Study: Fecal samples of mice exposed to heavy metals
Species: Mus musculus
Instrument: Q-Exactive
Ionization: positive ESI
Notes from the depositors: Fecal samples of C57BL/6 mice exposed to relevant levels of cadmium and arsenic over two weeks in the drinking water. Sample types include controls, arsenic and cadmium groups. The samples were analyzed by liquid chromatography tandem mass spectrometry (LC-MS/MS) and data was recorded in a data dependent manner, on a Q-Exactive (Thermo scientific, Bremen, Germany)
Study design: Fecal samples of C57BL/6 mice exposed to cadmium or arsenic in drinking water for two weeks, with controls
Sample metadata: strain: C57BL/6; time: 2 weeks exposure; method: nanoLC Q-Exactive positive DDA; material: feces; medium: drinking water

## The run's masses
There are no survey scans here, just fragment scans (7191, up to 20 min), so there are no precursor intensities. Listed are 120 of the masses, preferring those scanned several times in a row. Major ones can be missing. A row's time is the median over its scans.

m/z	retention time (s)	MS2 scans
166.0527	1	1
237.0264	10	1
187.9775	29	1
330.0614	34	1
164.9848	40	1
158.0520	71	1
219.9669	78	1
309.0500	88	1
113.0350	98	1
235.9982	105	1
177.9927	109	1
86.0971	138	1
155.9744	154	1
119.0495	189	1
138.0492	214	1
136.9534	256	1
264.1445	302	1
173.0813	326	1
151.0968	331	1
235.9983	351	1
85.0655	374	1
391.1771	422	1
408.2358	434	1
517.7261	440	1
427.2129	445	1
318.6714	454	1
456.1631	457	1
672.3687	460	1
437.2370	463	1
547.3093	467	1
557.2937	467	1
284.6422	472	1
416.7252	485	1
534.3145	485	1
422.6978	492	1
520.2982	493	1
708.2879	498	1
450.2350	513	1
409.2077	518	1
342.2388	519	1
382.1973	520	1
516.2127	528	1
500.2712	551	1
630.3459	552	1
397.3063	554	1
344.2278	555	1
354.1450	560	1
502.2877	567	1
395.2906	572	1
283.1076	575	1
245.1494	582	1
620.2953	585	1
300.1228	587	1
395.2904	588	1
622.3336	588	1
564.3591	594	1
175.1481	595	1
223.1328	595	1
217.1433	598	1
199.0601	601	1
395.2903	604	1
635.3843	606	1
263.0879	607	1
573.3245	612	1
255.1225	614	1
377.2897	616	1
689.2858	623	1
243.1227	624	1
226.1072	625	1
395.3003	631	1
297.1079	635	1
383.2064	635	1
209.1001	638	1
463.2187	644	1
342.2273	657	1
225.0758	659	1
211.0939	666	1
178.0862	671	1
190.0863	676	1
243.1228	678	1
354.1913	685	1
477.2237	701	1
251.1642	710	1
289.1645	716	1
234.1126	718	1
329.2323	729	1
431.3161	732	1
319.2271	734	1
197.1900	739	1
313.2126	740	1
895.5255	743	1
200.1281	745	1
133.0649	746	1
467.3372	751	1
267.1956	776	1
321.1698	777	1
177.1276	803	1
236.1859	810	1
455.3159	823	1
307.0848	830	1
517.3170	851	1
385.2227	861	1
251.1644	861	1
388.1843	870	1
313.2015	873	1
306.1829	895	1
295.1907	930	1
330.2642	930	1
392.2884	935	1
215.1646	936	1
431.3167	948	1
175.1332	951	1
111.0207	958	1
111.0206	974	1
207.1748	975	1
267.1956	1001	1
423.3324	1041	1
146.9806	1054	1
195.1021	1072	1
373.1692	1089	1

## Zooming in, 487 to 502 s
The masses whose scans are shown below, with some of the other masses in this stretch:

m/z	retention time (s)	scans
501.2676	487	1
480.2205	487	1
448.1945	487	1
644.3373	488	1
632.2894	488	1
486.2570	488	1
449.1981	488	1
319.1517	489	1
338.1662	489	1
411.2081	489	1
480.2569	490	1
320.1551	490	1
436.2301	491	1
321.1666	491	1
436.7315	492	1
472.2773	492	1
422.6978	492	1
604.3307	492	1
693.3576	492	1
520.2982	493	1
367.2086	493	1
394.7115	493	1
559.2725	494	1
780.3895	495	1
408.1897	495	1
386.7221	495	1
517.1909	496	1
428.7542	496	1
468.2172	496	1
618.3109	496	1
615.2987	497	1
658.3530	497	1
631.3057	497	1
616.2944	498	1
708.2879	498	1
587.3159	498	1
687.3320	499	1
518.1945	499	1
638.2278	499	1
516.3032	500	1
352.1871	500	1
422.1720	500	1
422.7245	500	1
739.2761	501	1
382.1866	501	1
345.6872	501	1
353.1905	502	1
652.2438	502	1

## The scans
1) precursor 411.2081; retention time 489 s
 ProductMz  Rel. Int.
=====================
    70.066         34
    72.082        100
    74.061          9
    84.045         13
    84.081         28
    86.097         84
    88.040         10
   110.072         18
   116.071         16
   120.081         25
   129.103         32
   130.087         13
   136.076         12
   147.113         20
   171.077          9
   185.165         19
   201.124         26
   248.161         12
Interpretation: Fragments with one fitting formula: 171.077 C7H11N2O3+, 147.113 C6H15N2O2+, 120.081 C8H10N+, 116.071 C5H10NO2+, 110.072 C5H8N3+, 88.040 C3H6NO2+, 86.097 C5H12N+, 84.081 C5H10N+, 84.045 C4H6NO+, 74.061 C3H8NO+, 72.082 C4H10N+, 70.066 C4H8N+. Commonly read as 120.081 (phenylalanine immonium), 110.072 (histidine immonium), 86.097 (leucine or isoleucine immonium), though other structures fit. Formula candidates: C15H31N4O9+ 0.12.

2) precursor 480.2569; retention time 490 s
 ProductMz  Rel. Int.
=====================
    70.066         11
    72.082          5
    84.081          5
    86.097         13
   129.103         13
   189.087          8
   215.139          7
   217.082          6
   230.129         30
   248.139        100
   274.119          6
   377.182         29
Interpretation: Fragments with one fitting formula: 86.097 C5H12N+, 84.081 C5H10N+, 72.082 C4H10N+, 70.066 C4H8N+.

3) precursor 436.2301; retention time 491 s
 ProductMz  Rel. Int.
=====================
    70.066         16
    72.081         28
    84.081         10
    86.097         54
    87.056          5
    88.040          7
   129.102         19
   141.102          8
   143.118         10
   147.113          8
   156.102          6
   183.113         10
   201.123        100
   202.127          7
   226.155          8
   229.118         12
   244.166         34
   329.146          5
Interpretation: Fragments with one fitting formula: 147.113 C6H15N2O2+, 88.040 C3H6NO2+, 86.097 C5H12N+, 84.081 C5H10N+, 72.081 C4H10N+, 70.066 C4H8N+. Commonly read as 86.097 (leucine or isoleucine immonium), 70.066 (proline immonium), though other structures fit. Formula candidates: C18H34N3O9+ 0.10.

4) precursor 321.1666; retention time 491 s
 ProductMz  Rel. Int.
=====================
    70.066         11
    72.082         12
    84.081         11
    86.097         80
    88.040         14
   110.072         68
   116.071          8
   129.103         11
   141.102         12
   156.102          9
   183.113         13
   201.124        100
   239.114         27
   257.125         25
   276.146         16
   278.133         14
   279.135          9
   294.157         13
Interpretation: Losses from the precursor: HCN to 294.157, CH3NO to 276.146, C6H12O6 to 141.102. Fragments with one fitting formula: 116.071 C5H10NO2+, 110.072 C5H8N3+, 88.040 C3H6NO2+, 86.097 C5H12N+, 84.081 C5H10N+, 72.082 C4H10N+, 70.066 C4H8N+. Commonly read as 110.072 (histidine immonium), 86.097 (leucine or isoleucine immonium), though other structures fit.

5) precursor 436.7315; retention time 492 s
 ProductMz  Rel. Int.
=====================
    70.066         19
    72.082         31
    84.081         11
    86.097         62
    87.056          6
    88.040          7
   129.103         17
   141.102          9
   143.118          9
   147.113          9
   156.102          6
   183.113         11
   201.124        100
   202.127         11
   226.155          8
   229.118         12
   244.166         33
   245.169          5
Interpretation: Fragments with one fitting formula: 147.113 C6H15N2O2+, 88.040 C3H6NO2+, 87.056 C3H7N2O+, 86.097 C5H12N+, 84.081 C5H10N+, 72.082 C4H10N+, 70.066 C4H8N+. Commonly read as 86.097 (leucine or isoleucine immonium), 70.066 (proline immonium), though other structures fit.

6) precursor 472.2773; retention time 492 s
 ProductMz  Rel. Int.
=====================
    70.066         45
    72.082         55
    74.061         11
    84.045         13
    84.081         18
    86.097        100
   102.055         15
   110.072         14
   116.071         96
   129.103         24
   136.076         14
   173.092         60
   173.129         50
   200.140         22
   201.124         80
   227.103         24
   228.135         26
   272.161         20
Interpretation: Ion C21H38N5O7+, likely [M+H]+ of C21H37N5O7; structure open. Estimated probability 0.94.
Peaks:
- 70.066 C4H8N+
- 72.082 C4H10N+
- 74.061 C3H8NO+
- 84.045 C4H6NO+
- 84.081 C5H10N+
- 86.097 C5H12N+
- 102.055 C4H8NO2+
- 110.072 C5H8N3+
- 116.071 C5H10NO2+
- 129.103 C6H13N2O+
- 136.076 C8H10NO+
- 173.092 C7H13N2O3+
- 173.129 C8H17N2O2+
- 200.140 C9H18N3O2+
- 201.124 C9H17N2O3+
- 227.103 C10H15N2O4+
- 228.135 C10H18N3O3+
- 272.161 C12H22N3O4+
Possible structures for C21H37N5O7 [M+H]+ (probability):
- CC(C)CC(NC(=O)C(N)CO)C(=O)NC(C(=O)NCC(=O)N1CCCC1C(=O)O)C(C)C (in silico): 12%
- not listed: 88%

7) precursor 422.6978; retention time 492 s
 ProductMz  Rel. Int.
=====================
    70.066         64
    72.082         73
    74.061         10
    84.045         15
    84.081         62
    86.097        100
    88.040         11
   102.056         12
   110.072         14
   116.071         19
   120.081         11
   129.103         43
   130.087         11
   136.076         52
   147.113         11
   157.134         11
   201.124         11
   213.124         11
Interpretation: Fragments with one fitting formula: 147.113 C6H15N2O2+, 120.081 C8H10N+, 116.071 C5H10NO2+, 110.072 C5H8N3+, 102.056 C4H8NO2+, 88.040 C3H6NO2+, 86.097 C5H12N+, 84.081 C5H10N+, 84.045 C4H6NO+, 74.061 C3H8NO+, 72.082 C4H10N+, 70.066 C4H8N+. Commonly read as 86.097 (leucine or isoleucine immonium), 84.081 (lysine or pipecolate immonium), 84.045 (glutamate or glutamine fragment), though other structures fit.

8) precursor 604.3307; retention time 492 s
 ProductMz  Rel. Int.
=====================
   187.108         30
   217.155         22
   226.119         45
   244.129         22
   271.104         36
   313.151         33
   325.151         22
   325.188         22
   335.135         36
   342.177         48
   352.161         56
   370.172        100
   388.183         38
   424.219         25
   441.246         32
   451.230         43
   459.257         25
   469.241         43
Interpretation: Ion formula probably C25H46N7O10+. Another ion of the same compound would help confirm this. Estimated probability 0.61.
Peaks:
- 187.108 C8H15N2O3+
- 335.135 C14H23O9+
- 370.172 C14H28NO10+
- 451.230 C19H35N2O10+
- 459.257 C19H35N6O7+
- 469.241 C20H33N6O7+

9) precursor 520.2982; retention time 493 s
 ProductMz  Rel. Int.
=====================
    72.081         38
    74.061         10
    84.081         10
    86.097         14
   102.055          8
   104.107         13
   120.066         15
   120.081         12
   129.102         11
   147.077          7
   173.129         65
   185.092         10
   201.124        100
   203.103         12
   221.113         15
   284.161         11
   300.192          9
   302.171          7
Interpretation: Ion C22H42N5O9+, likely [M+H]+ of C22H41N5O9; structure open. Estimated probability 0.96. Likely class: Carboxylic acids and derivatives.
Peaks:
- 72.081 C4H10N+
- 74.061 C3H8NO+
- 84.081 C5H10N+
- 86.097 C5H12N+
- 102.055 C4H8NO2+
- 104.107 C5H14NO+
- 120.066 C4H10NO3+
- 120.081 C8H10N+
- 129.102 C6H13N2O+
- 147.077 C5H11N2O3+
- 173.129 C8H17N2O2+
- 185.092 C8H13N2O3+
- 201.124 C9H17N2O3+
- 203.103 C8H15N2O4+
- 284.161 C13H22N3O4+
- 300.192 C14H26N3O4+
- 302.171 C13H24N3O5+

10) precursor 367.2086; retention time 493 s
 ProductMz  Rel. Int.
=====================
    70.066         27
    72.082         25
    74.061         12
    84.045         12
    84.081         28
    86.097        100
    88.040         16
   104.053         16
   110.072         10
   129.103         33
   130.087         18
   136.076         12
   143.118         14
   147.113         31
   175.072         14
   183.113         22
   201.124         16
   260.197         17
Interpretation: Fragments with one fitting formula: 147.113 C6H15N2O2+, 110.072 C5H8N3+, 88.040 C3H6NO2+, 86.097 C5H12N+, 84.081 C5H10N+, 84.045 C4H6NO+, 74.061 C3H8NO+, 72.082 C4H10N+, 70.066 C4H8N+. Commonly read as 86.097 (leucine or isoleucine immonium), 84.081 (lysine or pipecolate immonium), 70.066 (proline immonium), though other structures fit. Formula candidates: C15H31N2O8+ 0.11.

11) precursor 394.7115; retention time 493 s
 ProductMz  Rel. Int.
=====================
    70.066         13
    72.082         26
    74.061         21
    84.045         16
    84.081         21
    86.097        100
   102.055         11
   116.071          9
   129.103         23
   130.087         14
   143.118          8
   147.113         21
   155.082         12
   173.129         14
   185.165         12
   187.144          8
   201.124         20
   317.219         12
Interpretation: Fragments with one fitting formula: 147.113 C6H15N2O2+, 116.071 C5H10NO2+, 102.055 C4H8NO2+, 86.097 C5H12N+, 84.081 C5H10N+, 84.045 C4H6NO+, 74.061 C3H8NO+, 72.082 C4H10N+, 70.066 C4H8N+. Commonly read as 86.097 (leucine or isoleucine immonium), 84.081 (lysine or pipecolate immonium), 84.045 (glutamate or glutamine fragment), though other structures fit.

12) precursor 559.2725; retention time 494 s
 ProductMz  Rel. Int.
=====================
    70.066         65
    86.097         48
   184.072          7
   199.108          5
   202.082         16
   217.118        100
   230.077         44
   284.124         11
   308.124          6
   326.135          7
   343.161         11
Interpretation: Ion C23H39N6O10+, likely [M+H]+ of C23H38N6O10; structure open. Estimated probability 0.99.
Peaks:
- 70.066 C4H8N+
- 86.097 C5H12N+
- 184.072 C7H10N3O3+
- 199.108 C9H15N2O3+
- 202.082 C7H12N3O4+
- 230.077 C6H10N6O4+•

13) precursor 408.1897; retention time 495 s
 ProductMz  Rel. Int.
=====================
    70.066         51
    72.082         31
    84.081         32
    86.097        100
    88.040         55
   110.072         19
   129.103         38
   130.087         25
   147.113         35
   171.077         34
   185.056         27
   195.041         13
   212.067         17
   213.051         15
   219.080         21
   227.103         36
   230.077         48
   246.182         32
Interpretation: Fragments with one fitting formula: 171.077 C7H11N2O3+, 147.113 C6H15N2O2+, 110.072 C5H8N3+, 88.040 C3H6NO2+, 86.097 C5H12N+, 84.081 C5H10N+, 72.082 C4H10N+, 70.066 C4H8N+. Commonly read as 110.072 (histidine immonium), 86.097 (leucine or isoleucine immonium), 84.081 (lysine or pipecolate immonium), though other structures fit.

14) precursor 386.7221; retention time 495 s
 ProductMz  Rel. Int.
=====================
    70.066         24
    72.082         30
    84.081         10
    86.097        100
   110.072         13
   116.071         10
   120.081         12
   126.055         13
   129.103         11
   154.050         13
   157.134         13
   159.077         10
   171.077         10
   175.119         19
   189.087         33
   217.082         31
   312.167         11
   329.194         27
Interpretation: Fragments with one fitting formula: 171.077 C7H11N2O3+, 159.077 C6H11N2O3+, 120.081 C8H10N+, 116.071 C5H10NO2+, 110.072 C5H8N3+, 86.097 C5H12N+, 84.081 C5H10N+, 72.082 C4H10N+, 70.066 C4H8N+. Commonly read as 86.097 (leucine or isoleucine immonium), 70.066 (proline immonium), though other structures fit.

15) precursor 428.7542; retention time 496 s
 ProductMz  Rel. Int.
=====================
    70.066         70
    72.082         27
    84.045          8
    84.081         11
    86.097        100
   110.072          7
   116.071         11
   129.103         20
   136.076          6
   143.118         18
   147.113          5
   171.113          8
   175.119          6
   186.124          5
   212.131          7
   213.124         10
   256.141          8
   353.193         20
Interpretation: Fragments with one fitting formula: 116.071 C5H10NO2+, 110.072 C5H8N3+, 86.097 C5H12N+, 84.081 C5H10N+, 84.045 C4H6NO+, 72.082 C4H10N+, 70.066 C4H8N+. Commonly read as 86.097 (leucine or isoleucine immonium), 70.066 (proline immonium), though other structures fit.

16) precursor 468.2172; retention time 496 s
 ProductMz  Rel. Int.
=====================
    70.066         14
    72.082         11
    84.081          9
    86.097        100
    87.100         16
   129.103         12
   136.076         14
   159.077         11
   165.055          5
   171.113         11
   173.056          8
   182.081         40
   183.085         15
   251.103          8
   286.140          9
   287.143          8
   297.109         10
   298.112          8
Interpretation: Ion C21H31N4O8+, likely [M+H]+ of C21H30N4O8; structure open. What was isolated is the M+1 isotope of that ion. Estimated probability 0.91.

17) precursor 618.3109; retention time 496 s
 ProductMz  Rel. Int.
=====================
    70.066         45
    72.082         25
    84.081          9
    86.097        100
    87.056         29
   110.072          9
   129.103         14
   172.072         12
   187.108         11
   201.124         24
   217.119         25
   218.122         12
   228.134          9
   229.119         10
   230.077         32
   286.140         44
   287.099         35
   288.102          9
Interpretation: Fragments with one fitting formula: 172.072 C6H10N3O3+, 110.072 C5H8N3+, 87.056 C3H7N2O+, 86.097 C5H12N+, 84.081 C5H10N+, 72.082 C4H10N+, 70.066 C4H8N+. Commonly read as 86.097 (leucine or isoleucine immonium), 70.066 (proline immonium), though other structures fit.

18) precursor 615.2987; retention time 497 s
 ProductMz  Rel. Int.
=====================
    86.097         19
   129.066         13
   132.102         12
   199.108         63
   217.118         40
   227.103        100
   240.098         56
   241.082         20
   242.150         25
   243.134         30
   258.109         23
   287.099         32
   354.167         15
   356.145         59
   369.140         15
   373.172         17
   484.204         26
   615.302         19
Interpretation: Ion formula probably C26H43N6O11+. Estimated probability 0.61.
Peaks:
- 86.097 C5H12N+
- 129.066 C5H9N2O2+
- 132.102 C6H14NO2+
- 199.108 C9H15N2O3+
- 217.118 C9H17N2O4+
- 227.103 C10H15N2O4+
- 240.098 C10H14N3O4+
- 258.109 C10H16N3O5+
- 354.167 C16H24N3O6+
- 484.204 C20H30N5O9+
- 615.302 C26H43N6O11+ precursor
Possible structures for C26H42N6O11 [M+H]+ (probability):
- CCC(C)C(NC(=O)C(C)NC(=O)CNC(=O)C(CCC(=O)O)NC(=O)C(CCC(=O)O)NC(=O)C1CCCN1)C(=O)O: 6%
- CCC(C)C(NC(=O)C(CCC(=O)O)NC(=O)C1CCCN1)C(=O)NC(CCC(N)=O)C(=O)NC(CCC(=O)O)C(=O)O (in silico): 4%
- not listed: 90%

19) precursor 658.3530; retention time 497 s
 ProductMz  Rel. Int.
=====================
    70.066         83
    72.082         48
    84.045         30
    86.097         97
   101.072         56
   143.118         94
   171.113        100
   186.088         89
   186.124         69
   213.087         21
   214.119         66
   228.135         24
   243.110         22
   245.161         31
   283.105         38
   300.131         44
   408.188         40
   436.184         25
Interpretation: Fragments with one fitting formula: 101.072 C4H9N2O+, 86.097 C5H12N+, 84.045 C4H6NO+, 72.082 C4H10N+, 70.066 C4H8N+. Commonly read as 86.097 (leucine or isoleucine immonium), 84.045 (glutamate or glutamine fragment), 70.066 (proline immonium), though other structures fit.

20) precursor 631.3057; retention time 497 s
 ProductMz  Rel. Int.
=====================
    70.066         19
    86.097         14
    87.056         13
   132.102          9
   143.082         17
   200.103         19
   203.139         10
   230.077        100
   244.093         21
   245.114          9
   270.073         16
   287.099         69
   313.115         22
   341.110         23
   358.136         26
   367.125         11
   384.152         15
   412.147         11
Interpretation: Ion C25H43N8O11+, likely [M+H]+ of C25H42N8O11; structure open. Estimated probability 0.77.
Peaks:
- 70.066 C4H8N+
- 86.097 C5H12N+
- 87.056 C3H7N2O+
- 132.102 C6H14NO2+
- 143.082 C6H11N2O2+
- 200.103 C8H14N3O3+
- 203.139 C9H19N2O3+
- 230.077 C8H12N3O5+
- 244.093 C9H14N3O5+
- 245.114 C10H17N2O5+
- 270.073 C10H12N3O6+

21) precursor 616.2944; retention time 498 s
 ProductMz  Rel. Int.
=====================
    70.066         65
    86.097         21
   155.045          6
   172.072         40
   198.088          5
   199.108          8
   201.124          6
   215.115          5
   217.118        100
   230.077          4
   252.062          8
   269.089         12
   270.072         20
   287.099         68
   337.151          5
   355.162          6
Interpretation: Ion C25H42N7O11+, likely [M+H]+ of C25H41N7O11; structure open. Estimated probability 0.94. Likely class: Peptidomimetics.
Peaks:
- 70.066 C4H8N+
- 86.097 C5H12N+
- 155.045 C6H7N2O3+
- 172.072 C6H10N3O3+
- 198.088 C8H12N3O3+
- 199.108 C9H15N2O3+
- 201.124 C9H17N2O3+
- 215.115 C8H15N4O3+
- 217.118 C9H17N2O4+
- 230.077 C8H12N3O5+
- 252.062 C10H10N3O5+
- 270.072 C10H12N3O6+

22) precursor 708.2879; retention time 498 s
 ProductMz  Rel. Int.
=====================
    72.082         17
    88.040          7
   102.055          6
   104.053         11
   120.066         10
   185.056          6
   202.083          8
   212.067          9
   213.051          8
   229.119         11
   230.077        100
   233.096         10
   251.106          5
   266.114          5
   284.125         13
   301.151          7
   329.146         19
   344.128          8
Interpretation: Ion formula probably C27H46N7O13S+. Estimated probability 0.58.
Peaks:
- 72.082 C4H10N+
- 88.040 C3H6NO2+
- 102.055 C4H8NO2+
- 104.053 C4H10NS+
- 120.066 C4H10NO3+
- 185.056 C7H9N2O4+
- 202.083 C7H12N3O4+
- 212.067 C8H10N3O4+
- 213.051 C8H9N2O5+
- 229.119 C10H17N2O4+
- 266.114 C12H16N3O4+
- 284.125 C12H18N3O5+
Possible structures for C27H45N7O13S [M+H]+ (probability):
- CSCCC(NC(=O)C(NC(=O)C(NC(=O)C(CC(N)=O)NC(=O)C(N)CC(=O)O)C(C)O)C(C)C)C(=O)NC(CCC(=O)O)C(=O)O (in silico): 11%
- not listed: 89%

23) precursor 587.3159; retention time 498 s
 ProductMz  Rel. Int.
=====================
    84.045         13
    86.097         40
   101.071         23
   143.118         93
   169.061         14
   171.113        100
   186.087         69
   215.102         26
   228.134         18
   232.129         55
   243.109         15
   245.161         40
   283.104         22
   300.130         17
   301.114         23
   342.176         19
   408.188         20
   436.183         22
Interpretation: Ion C24H43N8O9+, likely [M+H]+ of C24H42N8O9; structure open. Estimated probability 0.92. Likely class: Carboxylic acids and derivatives.
Peaks:
- 84.045 C4H6NO+
- 86.097 C5H12N+
- 101.071 C4H9N2O+
- 143.118 C7H15N2O+
- 169.061 C7H9N2O3+
- 171.113 C8H15N2O2+
- 186.087 C7H12N3O3+
- 215.102 C7H13N5O3+•

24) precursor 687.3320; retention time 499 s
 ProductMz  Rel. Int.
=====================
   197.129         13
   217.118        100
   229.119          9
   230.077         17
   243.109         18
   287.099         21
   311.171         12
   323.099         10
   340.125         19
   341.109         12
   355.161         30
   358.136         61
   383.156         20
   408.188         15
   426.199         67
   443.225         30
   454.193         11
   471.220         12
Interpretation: Ion C28H47N8O12+, likely [M+H]+ of C28H46N8O12; structure open. Estimated probability 0.81. Likely class: Polypeptides. A better scan would help confirm this.
Peaks:
- 197.129 C10H17N2O2+
- 217.118 C9H17N2O4+
- 229.119 C10H17N2O4+
- 230.077 C8H12N3O5+
- 311.171 C13H27O8+

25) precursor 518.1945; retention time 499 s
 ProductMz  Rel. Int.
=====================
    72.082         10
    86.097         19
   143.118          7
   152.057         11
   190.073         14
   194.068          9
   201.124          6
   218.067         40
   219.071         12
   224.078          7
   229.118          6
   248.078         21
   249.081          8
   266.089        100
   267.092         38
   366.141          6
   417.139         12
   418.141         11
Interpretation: Fragments with one fitting formula: 86.097 C5H12N+, 72.082 C4H10N+. Commonly read as 86.097 (leucine or isoleucine immonium), though other structures fit.

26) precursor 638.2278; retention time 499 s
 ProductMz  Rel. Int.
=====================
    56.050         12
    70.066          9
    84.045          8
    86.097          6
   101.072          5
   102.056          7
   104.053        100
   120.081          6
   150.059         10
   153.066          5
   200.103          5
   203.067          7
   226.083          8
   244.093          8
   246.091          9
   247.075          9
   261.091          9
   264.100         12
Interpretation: Fragments with one fitting formula: 120.081 C8H10N+, 102.056 C4H8NO2+, 101.072 C4H9N2O+, 86.097 C5H12N+, 84.045 C4H6NO+, 70.066 C4H8N+, 56.050 C3H6N+.

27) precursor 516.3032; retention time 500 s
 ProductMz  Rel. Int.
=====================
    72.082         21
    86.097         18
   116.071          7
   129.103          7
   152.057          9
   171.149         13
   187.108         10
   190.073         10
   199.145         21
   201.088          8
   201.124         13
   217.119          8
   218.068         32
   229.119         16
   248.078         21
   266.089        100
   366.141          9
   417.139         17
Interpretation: Fragments with one fitting formula: 116.071 C5H10NO2+, 86.097 C5H12N+, 72.082 C4H10N+. Commonly read as 86.097 (leucine or isoleucine immonium), though other structures fit.

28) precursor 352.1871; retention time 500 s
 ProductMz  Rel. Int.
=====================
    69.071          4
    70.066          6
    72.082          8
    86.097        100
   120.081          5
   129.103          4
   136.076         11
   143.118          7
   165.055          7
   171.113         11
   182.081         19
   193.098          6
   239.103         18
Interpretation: Ion C17H26N3O5+, likely [M+H]+ of C17H25N3O5; structure open. Estimated probability 0.98.
Peaks:
- 69.071 C5H9+
- 70.066 C4H8N+
- 72.082 C4H10N+
- 86.097 C5H12N+
- 120.081 C8H10N+
- 129.103 C6H13N2O+
- 136.076 C8H10NO+
- 143.118 C7H15N2O+
- 165.055 C9H9O3+
- 171.113 C8H15N2O2+
- 182.081 C9H12NO3+
- 193.098 C10H13N2O2+
- 239.103 C11H15N2O4+
Possible structures for C17H25N3O5 [M+H]+ (probability):
- Gly-Leu-Tyr, CC(C)CC(NC(=O)CN)C(=O)NC(Cc1ccc(O)cc1)C(=O)O: 7%
- Gly-Ile-Tyr, CCC(C)C(NC(=O)CN)C(=O)NC(Cc1ccc(O)cc1)C(=O)O: 6%
- Ile-Gly-Tyr, CCC(C)C(N)C(=O)NCC(=O)NC(Cc1ccc(O)cc1)C(=O)O: 6%
- Leu-Gly-Tyr, CC(C)CC(N)C(=O)NCC(=O)NC(Cc1ccc(O)cc1)C(=O)O: 5%
- not listed: 76%

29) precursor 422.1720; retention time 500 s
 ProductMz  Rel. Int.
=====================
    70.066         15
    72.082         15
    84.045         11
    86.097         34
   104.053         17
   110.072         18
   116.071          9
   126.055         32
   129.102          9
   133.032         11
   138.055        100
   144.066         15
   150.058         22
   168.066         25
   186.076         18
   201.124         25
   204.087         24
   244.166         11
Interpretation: Fragments with one fitting formula: 144.066 C6H10NO3+, 116.071 C5H10NO2+, 110.072 C5H8N3+, 86.097 C5H12N+, 84.045 C4H6NO+, 72.082 C4H10N+, 70.066 C4H8N+. Commonly read as 110.072 (histidine immonium), 86.097 (leucine or isoleucine immonium), 70.066 (proline immonium), though other structures fit.

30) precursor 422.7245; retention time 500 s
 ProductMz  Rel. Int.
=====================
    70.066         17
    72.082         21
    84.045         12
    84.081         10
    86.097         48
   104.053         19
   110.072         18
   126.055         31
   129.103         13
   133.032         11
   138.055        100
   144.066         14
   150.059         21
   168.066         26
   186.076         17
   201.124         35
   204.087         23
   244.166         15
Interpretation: Fragments with one fitting formula: 144.066 C6H10NO3+, 110.072 C5H8N3+, 86.097 C5H12N+, 84.081 C5H10N+, 84.045 C4H6NO+, 72.082 C4H10N+, 70.066 C4H8N+. Commonly read as 110.072 (histidine immonium), 86.097 (leucine or isoleucine immonium), 70.066 (proline immonium), though other structures fit.

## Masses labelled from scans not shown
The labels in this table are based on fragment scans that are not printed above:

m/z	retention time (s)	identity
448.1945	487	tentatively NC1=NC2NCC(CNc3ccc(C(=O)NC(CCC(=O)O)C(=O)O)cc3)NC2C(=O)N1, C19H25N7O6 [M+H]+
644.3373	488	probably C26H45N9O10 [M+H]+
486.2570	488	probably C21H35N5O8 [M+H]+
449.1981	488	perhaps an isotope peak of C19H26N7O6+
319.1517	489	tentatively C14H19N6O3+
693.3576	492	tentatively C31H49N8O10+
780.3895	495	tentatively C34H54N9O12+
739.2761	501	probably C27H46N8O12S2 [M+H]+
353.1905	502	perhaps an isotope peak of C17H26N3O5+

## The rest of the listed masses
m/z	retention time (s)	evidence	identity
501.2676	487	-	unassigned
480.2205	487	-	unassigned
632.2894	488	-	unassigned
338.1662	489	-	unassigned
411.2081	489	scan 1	unassigned
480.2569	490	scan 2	unassigned
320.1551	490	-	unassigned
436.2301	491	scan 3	unassigned
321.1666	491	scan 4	unassigned
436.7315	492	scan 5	unassigned
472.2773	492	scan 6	probably C21H37N5O7 [M+H]+
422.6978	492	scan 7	unassigned
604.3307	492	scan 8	tentatively C25H46N7O10+
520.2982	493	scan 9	probably C22H41N5O9 [M+H]+
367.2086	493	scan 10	unassigned
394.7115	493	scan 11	unassigned
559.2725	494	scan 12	probably C23H38N6O10 [M+H]+
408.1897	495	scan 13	unassigned
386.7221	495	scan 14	unassigned
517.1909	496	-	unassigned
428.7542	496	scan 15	unassigned
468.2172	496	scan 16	perhaps an isotope peak of C21H31N4O8+
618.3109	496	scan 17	unassigned
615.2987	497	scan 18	tentatively C26H43N6O11+
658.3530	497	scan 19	unassigned
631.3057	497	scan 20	probably C25H42N8O11 [M+H]+
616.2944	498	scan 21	probably C25H41N7O11 [M+H]+
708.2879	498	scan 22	tentatively C27H46N7O13S+
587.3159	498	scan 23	probably C24H42N8O9 [M+H]+
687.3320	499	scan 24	probably C28H46N8O12 [M+H]+
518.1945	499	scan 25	unassigned
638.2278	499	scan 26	unassigned
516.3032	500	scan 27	unassigned
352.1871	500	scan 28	probably C17H25N3O5 [M+H]+
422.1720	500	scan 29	unassigned
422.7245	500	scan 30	unassigned
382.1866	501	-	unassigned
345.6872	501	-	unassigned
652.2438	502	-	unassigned